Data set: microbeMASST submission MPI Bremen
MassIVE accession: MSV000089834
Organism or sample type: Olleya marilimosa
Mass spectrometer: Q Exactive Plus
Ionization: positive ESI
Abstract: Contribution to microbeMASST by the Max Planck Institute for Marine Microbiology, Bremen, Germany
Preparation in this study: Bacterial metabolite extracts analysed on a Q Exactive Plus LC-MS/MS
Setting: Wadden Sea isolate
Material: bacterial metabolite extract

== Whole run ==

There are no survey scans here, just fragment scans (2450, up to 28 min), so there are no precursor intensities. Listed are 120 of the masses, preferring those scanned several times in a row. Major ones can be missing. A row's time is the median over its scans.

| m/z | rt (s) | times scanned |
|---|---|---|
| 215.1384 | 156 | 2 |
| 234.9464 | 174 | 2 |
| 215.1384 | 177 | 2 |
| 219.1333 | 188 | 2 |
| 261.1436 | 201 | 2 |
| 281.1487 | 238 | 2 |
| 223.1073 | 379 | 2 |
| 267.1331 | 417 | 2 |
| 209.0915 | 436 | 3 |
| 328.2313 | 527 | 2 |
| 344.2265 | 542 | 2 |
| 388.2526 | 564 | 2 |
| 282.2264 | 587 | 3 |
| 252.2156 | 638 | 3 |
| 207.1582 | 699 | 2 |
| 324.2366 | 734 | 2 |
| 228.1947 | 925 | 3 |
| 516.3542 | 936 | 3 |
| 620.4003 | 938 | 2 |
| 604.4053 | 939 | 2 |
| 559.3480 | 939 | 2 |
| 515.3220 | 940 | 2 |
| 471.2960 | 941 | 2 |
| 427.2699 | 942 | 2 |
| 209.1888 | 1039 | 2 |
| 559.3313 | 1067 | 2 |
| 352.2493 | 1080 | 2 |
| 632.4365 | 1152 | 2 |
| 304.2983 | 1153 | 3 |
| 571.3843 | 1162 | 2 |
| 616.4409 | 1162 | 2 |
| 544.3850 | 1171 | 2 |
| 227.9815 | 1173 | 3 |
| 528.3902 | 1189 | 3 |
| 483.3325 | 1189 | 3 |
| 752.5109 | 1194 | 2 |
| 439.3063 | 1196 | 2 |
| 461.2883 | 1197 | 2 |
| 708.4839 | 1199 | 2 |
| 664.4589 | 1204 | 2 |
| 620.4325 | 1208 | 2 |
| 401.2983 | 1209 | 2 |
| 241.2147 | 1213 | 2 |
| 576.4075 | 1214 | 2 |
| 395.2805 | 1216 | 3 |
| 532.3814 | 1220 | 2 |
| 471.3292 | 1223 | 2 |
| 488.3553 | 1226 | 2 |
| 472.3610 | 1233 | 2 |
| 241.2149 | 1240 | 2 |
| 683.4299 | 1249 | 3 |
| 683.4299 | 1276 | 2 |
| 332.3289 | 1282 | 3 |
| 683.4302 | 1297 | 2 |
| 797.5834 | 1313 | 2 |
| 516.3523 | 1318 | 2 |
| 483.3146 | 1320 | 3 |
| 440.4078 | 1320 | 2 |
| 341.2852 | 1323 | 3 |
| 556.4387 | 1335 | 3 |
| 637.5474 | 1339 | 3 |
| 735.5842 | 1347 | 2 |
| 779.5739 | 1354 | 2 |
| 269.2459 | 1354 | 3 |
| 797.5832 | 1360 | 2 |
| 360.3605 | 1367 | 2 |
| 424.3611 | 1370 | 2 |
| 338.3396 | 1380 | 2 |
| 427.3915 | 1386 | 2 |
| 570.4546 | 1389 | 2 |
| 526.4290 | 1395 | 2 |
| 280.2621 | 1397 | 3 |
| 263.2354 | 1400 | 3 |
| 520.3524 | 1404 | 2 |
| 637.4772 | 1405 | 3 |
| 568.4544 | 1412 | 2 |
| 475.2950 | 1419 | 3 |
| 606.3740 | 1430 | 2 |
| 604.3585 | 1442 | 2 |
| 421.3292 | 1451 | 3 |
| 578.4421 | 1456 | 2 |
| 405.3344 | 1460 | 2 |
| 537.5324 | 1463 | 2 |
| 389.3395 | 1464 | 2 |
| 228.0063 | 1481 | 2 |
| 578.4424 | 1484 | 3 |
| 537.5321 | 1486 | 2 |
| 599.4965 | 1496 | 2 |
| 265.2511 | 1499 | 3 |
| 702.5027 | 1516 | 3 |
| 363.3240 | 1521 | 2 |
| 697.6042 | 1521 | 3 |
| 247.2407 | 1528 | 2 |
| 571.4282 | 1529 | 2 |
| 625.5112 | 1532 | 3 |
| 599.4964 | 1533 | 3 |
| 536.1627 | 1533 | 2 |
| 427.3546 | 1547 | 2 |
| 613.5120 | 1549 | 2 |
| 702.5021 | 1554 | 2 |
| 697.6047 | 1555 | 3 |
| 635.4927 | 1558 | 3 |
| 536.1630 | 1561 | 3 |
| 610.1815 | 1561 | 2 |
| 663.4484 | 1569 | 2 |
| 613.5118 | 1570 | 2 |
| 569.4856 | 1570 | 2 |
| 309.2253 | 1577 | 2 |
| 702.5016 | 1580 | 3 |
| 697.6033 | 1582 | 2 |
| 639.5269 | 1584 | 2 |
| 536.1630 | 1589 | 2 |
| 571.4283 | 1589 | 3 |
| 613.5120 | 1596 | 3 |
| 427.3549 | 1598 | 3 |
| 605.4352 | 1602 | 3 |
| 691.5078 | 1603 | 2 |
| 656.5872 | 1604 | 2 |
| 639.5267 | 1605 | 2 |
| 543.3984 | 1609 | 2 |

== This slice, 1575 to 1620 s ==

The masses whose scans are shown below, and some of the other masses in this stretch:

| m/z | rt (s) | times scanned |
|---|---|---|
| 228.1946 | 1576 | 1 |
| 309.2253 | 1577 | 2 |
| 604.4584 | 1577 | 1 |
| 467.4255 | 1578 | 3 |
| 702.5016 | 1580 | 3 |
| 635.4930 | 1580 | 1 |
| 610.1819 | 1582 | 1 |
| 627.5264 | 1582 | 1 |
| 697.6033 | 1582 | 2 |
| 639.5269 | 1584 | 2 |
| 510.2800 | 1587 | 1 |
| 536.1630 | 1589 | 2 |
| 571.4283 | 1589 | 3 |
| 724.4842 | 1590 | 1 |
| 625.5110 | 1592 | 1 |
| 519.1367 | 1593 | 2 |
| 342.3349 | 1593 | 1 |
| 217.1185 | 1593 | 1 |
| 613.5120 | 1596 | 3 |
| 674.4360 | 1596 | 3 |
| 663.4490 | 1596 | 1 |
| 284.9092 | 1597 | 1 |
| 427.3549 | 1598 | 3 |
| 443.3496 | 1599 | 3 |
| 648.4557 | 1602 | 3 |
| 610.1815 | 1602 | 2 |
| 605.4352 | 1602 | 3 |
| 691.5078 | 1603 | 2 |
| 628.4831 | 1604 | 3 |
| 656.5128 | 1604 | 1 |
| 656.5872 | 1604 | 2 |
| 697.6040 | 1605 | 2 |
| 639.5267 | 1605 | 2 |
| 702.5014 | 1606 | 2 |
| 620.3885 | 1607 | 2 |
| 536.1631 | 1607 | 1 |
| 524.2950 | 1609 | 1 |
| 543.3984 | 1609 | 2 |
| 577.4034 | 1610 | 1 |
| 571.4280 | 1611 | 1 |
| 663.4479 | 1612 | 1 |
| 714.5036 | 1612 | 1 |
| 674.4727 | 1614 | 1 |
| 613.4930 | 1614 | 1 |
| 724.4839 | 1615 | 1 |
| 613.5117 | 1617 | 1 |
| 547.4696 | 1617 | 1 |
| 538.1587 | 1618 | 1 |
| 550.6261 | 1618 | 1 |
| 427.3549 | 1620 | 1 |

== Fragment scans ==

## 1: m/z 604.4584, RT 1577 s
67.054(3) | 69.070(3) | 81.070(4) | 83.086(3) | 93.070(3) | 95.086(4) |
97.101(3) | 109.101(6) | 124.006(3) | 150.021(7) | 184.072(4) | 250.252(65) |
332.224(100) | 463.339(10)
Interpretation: C33H66NO6S+; most likely C33H65NO6S as [M+H]+. No structure assigned. Confidence 0.88. Likely class: Fatty Acyls.
Candidates for C33H65NO6S [M+H]+, with the chance of each: CC(C)CCCCCCCCCC=CC(O)C(CS(=O)(=O)O)NC(=O)C(O)CCCCCCCCCCCC(C)C (in silico): 0.19; CCCCCCCCCCCCC=CC(O)C(CS(=O)(=O)O)NC(=O)C(O)CCCCCCCCCCCCCC: 0.07; none of these: 0.74
Fragment ions: m/z 109.101 C8H13+; m/z 150.021 C4H8NO3S+; m/z 250.252 C17H32N+; m/z 332.224 C17H34NO3S+

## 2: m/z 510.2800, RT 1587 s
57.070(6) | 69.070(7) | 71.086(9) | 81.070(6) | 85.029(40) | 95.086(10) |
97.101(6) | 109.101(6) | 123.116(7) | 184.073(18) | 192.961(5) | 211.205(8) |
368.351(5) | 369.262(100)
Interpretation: Best ion formula, uncertain: C23H45NO9P+. Confidence 0.89. Likely class: Glycerophospholipids.
Fragment ions: m/z 57.070 C4H9+; m/z 69.070 C5H9+; m/z 71.086 C5H11+; m/z 81.070 C6H9+; m/z 85.029 C4H5O2+; m/z 95.086 C7H11+; m/z 97.101 C7H13+; m/z 109.101 C8H13+; m/z 123.116 C9H15+; m/z 184.073 C5H15NO4P+; m/z 211.205 C14H27O+; m/z 369.262 C21H37O5+

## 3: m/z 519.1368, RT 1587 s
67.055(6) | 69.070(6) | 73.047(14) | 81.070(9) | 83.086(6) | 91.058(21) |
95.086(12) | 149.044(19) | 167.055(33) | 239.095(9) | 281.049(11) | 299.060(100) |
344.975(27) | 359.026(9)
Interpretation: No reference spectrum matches. No confident formula. Fragments with one fitting formula: 95.086 C7H11+, 83.086 C6H11+, 81.070 C6H9+, 69.070 C5H9+, 67.055 C5H7+.

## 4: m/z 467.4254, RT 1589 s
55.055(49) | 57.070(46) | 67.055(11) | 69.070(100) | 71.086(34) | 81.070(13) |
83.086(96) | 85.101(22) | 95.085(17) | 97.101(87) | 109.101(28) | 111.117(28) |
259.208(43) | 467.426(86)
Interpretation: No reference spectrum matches. Ranked ion formulas (unconfirmed): C30H59OS+, score 0.43. Fragments with one fitting formula: 111.117 C8H15+, 109.101 C8H13+, 97.101 C7H13+, 95.085 C7H11+, 85.101 C6H13+, 83.086 C6H11+, 81.070 C6H9+, 71.086 C5H11+, 69.070 C5H9+, 67.055 C5H7+, 57.070 C4H9+, 55.055 C4H7+.

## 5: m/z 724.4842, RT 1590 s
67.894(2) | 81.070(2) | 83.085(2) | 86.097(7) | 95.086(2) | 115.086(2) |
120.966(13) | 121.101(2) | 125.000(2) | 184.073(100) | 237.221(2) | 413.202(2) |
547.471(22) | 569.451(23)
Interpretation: Ion formula C38H72NNaO8P+; adduct and structure open. Another ion of the same compound would help confirm this. Confidence 0.96.
Fragment ions: m/z 86.097 C5H12N+

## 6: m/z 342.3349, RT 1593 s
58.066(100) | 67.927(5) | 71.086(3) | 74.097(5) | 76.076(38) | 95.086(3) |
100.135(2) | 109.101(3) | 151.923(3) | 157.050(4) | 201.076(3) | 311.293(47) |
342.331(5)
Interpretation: C21H44NO2+; most likely C21H43NO2 as [M+H]+. No structure assigned. Confidence 0.98. Likely class: Fatty Acyls.
Candidates for C21H43NO2 [M+H]+, with the chance of each: N-(2-hydroxyethyl)-N-methyloctadecanamide, CCCCCCCCCCCCCCCCCC(=O)N(C)CCO: 0.07; 2-(methylamino)ethyl octadecanoate, CCCCCCCCCCCCCCCCCC(=O)OCCNC: 0.03; none of these: 0.90
Fragment ions: m/z 58.066 C3H8N+; m/z 74.097 C4H12N+; m/z 76.076 C3H10NO+; m/z 311.293 C20H39O2+ (CH5N lost)

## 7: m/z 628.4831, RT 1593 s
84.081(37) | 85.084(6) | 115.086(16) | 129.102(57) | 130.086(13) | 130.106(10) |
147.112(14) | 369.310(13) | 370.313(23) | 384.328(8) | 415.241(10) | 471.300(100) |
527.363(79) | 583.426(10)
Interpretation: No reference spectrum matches. No confident formula. Precursor loses C2H7N to 583.426. Fragments with one fitting formula: 147.112 C6H15N2O2+, 115.086 C5H11N2O+, 84.081 C5H10N+.

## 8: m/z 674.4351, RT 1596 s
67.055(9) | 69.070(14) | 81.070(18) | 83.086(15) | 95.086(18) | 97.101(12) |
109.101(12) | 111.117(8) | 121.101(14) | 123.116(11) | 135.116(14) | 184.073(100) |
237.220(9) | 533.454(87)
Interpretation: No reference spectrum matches. Ranked ion formulas (unconfirmed): C35H65NO9P+, score 0.55. Assuming C35H65NO9P+: fragments: 533.454 C34H61O4+, 237.220 C16H29O+, 184.073 C5H15NO4P+, 135.116 C10H15+, 123.116 C9H15+, 121.101 C9H13+, 111.117 C8H15+, 109.101 C8H13+, 97.101 C7H13+, 95.086 C7H11+, 83.086 C6H11+, 81.070 C6H9+, 69.070 C5H9+, 67.055 C5H7+.

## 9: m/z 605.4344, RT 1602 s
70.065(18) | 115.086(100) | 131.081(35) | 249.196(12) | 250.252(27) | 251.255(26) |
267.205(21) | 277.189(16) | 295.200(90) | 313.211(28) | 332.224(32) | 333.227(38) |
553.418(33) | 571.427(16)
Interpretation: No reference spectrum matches. Ranked ion formulas (unconfirmed): C31H61N2O9+, score 0.24. Fragments with one fitting formula: 131.081 C5H11N2O2+, 115.086 C5H11N2O+, 70.065 C4H8N+.

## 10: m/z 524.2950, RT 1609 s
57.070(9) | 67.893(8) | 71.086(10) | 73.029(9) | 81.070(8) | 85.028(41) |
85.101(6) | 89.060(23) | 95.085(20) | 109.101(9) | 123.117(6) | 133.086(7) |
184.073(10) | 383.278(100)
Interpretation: Ion formula C24H47NO9P+; adduct and structure open. Confidence 0.98. Likely class: Glycerophospholipids.
Fragment ions: m/z 57.070 C4H9+; m/z 71.086 C5H11+; m/z 73.029 C3H5O2+; m/z 81.070 C6H9+; m/z 85.028 C4H5O2+; m/z 85.101 C6H13+; m/z 89.060 C4H9O2+; m/z 95.085 C7H11+; m/z 109.101 C8H13+; m/z 123.117 C9H15+; m/z 133.086 C6H13O3+; m/z 184.073 C5H15NO4P+; m/z 383.278 C22H39O5+

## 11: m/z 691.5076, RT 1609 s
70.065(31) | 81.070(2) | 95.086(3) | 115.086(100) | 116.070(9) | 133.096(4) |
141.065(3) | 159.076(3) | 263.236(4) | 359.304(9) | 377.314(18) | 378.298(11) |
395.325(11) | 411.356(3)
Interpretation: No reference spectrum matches. Ranked ion formulas (unconfirmed): C36H71N2O10+, score 0.11. Fragments with one fitting formula: 116.070 C5H10NO2+, 115.086 C5H11N2O+, 70.065 C4H8N+.

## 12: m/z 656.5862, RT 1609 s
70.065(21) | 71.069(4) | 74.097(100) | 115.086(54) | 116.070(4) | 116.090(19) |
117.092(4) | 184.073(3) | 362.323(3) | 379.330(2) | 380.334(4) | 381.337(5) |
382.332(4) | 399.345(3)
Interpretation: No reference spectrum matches. No confident formula. Fragments with one fitting formula: 115.086 C5H11N2O+, 74.097 C4H12N+, 70.065 C4H8N+.

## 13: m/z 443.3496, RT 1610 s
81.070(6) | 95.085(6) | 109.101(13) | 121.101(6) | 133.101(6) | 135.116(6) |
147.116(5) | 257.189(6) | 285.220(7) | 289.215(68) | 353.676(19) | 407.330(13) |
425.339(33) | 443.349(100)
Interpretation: Ion formula C29H47O3+; adduct and structure open. Confidence 1.00.
Fragment ions: m/z 81.070 C6H9+; m/z 95.085 C7H11+; m/z 109.101 C8H13+; m/z 121.101 C9H13+; m/z 133.101 C10H13+; m/z 135.116 C10H15+; m/z 147.116 C11H15+; m/z 257.189 C18H25O+; m/z 285.220 C20H29O+; m/z 289.215 C19H29O2+; m/z 407.330 C29H43O+ (2 H2O lost); m/z 425.339 C29H45O2+ (H2O lost); m/z 443.349 precursor

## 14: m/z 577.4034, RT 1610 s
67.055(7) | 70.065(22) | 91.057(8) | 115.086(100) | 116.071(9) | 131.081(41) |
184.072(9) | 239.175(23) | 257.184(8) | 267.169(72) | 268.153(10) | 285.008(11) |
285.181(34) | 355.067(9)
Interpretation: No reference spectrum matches. Ranked ion formulas (unconfirmed): C29H57N2O9+, score 0.25. Fragments with one fitting formula: 131.081 C5H11N2O2+, 116.071 C5H10NO2+, 115.086 C5H11N2O+, 70.065 C4H8N+, 67.055 C5H7+.

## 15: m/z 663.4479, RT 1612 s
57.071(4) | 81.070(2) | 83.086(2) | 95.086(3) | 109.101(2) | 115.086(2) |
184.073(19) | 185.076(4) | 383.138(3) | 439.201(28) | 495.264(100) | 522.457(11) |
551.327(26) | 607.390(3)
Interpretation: Level 3: C42H63O4P | [M+H]+ | Tris(2,4-di-tert-butylphenyl)phosphate or isomer | CC(C)(C)c1ccc(OP(=O)(Oc2ccc(C(C)(C)C)cc2C(C)(C)C)Oc2ccc(C(C)(C)C)cc2C(C)(C)C)c(C(C)(C)C)c1. Compound class: Organic acids and derivatives > Organic phosphoric acids and derivatives.
Fragment ions: m/z 383.138 C22H24O4P+; m/z 439.201 C26H32O4P+; m/z 495.264 C30H40O4P+; m/z 551.327 C34H48O4P+; m/z 607.390 C38H56O4P+ (C4H8 lost)

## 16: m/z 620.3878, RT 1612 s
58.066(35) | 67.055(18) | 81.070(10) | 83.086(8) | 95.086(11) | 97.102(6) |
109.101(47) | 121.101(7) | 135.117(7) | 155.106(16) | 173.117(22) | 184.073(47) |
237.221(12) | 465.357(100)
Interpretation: C31H59NO9P+; most likely C31H58NO9P as [M+H]+. No structure assigned. Confidence 0.96. Likely class: Glycerophospholipids.
Candidates for C31H58NO9P [M+H]+, with the chance of each: CCCCCCC=CCCCCCCCC(=O)OCC(COP(=O)(O)OCCNC)OC(=O)CCCCCCCC=O (in silico): 0.18; none of these: 0.82
Fragment ions: m/z 58.066 C3H8N+; m/z 67.055 C5H7+; m/z 81.070 C6H9+; m/z 83.086 C6H11+; m/z 95.086 C7H11+; m/z 97.102 C7H13+; m/z 109.101 C8H13+; m/z 121.101 C9H13+; m/z 135.117 C10H15+; m/z 155.106 C9H15O2+; m/z 173.117 C9H17O3+; m/z 184.073 C5H15NO4P+; m/z 237.221 C16H29O+; m/z 465.357 C28H49O5+

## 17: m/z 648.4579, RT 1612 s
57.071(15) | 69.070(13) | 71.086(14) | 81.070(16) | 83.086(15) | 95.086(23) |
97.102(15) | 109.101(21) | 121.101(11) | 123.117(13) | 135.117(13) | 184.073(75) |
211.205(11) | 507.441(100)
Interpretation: Ion formula C34H67NO8P+; adduct and structure open. Confidence 1.00. Likely class: Glycerophospholipids.
Fragment ions: m/z 57.071 C4H9+; m/z 69.070 C5H9+; m/z 71.086 C5H11+; m/z 81.070 C6H9+; m/z 83.086 C6H11+; m/z 95.086 C7H11+; m/z 97.102 C7H13+; m/z 109.101 C8H13+; m/z 121.101 C9H13+; m/z 123.117 C9H15+; m/z 135.117 C10H15+; m/z 184.073 C5H15NO4P+; m/z 211.205 C14H27O+; m/z 507.441 C32H59O4+

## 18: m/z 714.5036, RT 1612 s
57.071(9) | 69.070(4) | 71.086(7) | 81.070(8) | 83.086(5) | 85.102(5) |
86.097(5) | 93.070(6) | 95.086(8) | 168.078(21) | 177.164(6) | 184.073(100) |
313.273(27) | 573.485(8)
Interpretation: Ion formula C39H73NO8P+; adduct and structure open. Confidence 0.99. Likely class: Glycerophospholipids.
Fragment ions: m/z 57.071 C4H9+; m/z 71.086 C5H11+; m/z 81.070 C6H9+; m/z 83.086 C6H11+; m/z 85.102 C6H13+; m/z 86.097 C5H12N+; m/z 93.070 C7H9+; m/z 95.086 C7H11+; m/z 168.078 C5H15NO3P+; m/z 177.164 C13H21+; m/z 184.073 C5H15NO4P+; m/z 313.273 C19H37O3+; m/z 573.485 C37H65O4+

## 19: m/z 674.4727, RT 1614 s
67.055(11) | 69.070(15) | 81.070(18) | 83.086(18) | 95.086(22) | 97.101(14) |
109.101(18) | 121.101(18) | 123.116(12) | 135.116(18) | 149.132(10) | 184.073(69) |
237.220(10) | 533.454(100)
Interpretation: Ion formula C36H69NO8P+; adduct and structure open. Confidence 0.98. Likely class: Glycerophospholipids.
Fragment ions: m/z 67.055 C5H7+; m/z 69.070 C5H9+; m/z 81.070 C6H9+; m/z 83.086 C6H11+; m/z 95.086 C7H11+; m/z 97.101 C7H13+; m/z 109.101 C8H13+; m/z 121.101 C9H13+; m/z 123.116 C9H15+; m/z 135.116 C10H15+; m/z 149.132 C11H17+; m/z 184.073 C5H15NO4P+; m/z 237.220 C16H29O+; m/z 533.454 C34H61O4+

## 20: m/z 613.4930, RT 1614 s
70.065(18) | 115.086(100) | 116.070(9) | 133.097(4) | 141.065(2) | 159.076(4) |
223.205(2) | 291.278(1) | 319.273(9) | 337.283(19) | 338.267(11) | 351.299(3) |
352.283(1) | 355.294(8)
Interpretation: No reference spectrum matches. Ranked ion formulas (unconfirmed): C38H65N2O4+, score 0.15. Fragments with one fitting formula: 116.070 C5H10NO2+, 115.086 C5H11N2O+, 70.065 C4H8N+.

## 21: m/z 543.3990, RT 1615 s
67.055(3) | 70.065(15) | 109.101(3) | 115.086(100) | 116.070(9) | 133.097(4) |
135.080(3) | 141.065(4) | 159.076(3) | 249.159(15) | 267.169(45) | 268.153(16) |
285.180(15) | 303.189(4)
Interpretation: C29H55N2O7+; most likely C29H54N2O7 as [M+H]+. No structure assigned. Confidence 0.97.
Fragment ions: m/z 70.065 C4H8N+; m/z 115.086 C5H11N2O+; m/z 116.070 C5H10NO2+; m/z 249.159 C14H21N2O2+; m/z 267.169 C14H23N2O3+; m/z 268.153 C14H22NO4+; m/z 285.180 C14H25N2O4+

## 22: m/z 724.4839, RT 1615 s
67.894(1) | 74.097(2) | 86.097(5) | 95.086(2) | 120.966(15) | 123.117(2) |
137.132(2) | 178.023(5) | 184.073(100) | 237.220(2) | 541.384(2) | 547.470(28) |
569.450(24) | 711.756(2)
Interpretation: Ion formula C38H72NNaO8P+; adduct and structure open. Another ion of the same compound would help confirm this. Confidence 0.95.
Fragment ions: m/z 86.097 C5H12N+; m/z 178.023 C3H10NNaO4P+

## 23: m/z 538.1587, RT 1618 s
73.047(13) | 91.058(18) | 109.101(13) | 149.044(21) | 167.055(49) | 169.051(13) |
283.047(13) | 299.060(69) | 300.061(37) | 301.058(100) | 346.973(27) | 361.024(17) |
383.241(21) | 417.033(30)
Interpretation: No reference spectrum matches. No confident formula. Fragments with one fitting formula: 109.101 C8H13+.

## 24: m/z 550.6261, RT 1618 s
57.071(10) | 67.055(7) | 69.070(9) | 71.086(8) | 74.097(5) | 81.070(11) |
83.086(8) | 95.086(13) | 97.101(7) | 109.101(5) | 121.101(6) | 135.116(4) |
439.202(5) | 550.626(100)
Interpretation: Best ion formula, uncertain: C38H80N+.

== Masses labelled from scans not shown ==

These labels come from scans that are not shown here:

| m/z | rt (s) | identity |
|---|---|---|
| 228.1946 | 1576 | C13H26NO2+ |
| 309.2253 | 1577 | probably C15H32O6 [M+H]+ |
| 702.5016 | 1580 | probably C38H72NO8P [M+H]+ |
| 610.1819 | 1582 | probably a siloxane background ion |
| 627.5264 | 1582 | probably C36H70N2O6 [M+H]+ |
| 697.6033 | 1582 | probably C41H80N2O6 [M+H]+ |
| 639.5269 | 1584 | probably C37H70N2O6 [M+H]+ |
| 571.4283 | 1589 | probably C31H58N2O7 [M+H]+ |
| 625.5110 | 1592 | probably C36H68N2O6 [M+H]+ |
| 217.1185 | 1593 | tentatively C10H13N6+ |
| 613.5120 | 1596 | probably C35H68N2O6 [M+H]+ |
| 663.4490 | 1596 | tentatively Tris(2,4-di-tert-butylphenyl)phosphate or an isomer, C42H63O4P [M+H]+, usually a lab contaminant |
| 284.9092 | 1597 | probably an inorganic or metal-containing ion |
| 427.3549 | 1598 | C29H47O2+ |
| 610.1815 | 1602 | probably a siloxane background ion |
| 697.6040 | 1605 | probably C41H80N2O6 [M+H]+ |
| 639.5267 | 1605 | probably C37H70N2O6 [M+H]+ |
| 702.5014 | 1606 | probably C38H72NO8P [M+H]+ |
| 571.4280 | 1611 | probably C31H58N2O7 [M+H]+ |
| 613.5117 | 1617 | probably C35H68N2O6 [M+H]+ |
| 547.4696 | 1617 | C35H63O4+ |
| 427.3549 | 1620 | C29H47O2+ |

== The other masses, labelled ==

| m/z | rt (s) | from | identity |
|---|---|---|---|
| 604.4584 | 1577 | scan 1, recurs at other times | probably C33H65NO6S [M+H]+ (perhaps background, or a peak's tail) |
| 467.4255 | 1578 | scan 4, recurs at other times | unknown (perhaps background, or a peak's tail) |
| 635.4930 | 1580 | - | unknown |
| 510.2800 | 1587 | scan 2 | tentatively C23H45NO9P+ |
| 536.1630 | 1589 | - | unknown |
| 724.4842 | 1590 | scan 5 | probably C38H72NNaO8P+ |
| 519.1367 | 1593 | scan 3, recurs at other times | unknown (perhaps background, or a peak's tail) |
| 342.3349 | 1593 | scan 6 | probably C21H43NO2 [M+H]+ |
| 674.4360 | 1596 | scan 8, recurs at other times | unknown (perhaps background, or a peak's tail) |
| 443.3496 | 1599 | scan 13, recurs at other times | C29H47O3+ (perhaps background, or a peak's tail) |
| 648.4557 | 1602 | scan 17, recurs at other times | C34H67NO8P+ (perhaps background, or a peak's tail) |
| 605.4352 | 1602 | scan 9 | unknown |
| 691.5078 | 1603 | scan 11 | unknown |
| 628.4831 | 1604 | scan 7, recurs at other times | unknown (perhaps background, or a peak's tail) |
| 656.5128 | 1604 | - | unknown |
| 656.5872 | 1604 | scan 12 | unknown |
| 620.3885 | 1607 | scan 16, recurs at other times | probably C31H58NO9P [M+H]+ (perhaps background, or a peak's tail) |
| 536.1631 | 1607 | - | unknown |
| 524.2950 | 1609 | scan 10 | C24H47NO9P+ |
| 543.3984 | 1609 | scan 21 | probably C29H54N2O7 [M+H]+ |
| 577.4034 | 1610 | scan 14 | unknown |
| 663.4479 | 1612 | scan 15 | tentatively Tris(2,4-di-tert-butylphenyl)phosphate or an isomer, C42H63O4P [M+H]+, usually a lab contaminant |
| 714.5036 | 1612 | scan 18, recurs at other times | C39H73NO8P+ (perhaps background, or a peak's tail) |
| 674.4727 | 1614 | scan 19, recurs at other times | C36H69NO8P+ (perhaps background, or a peak's tail) |
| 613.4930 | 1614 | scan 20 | unknown |
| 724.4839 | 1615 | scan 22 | probably C38H72NNaO8P+ |
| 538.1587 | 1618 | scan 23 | unknown |
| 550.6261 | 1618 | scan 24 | tentatively C38H80N+ |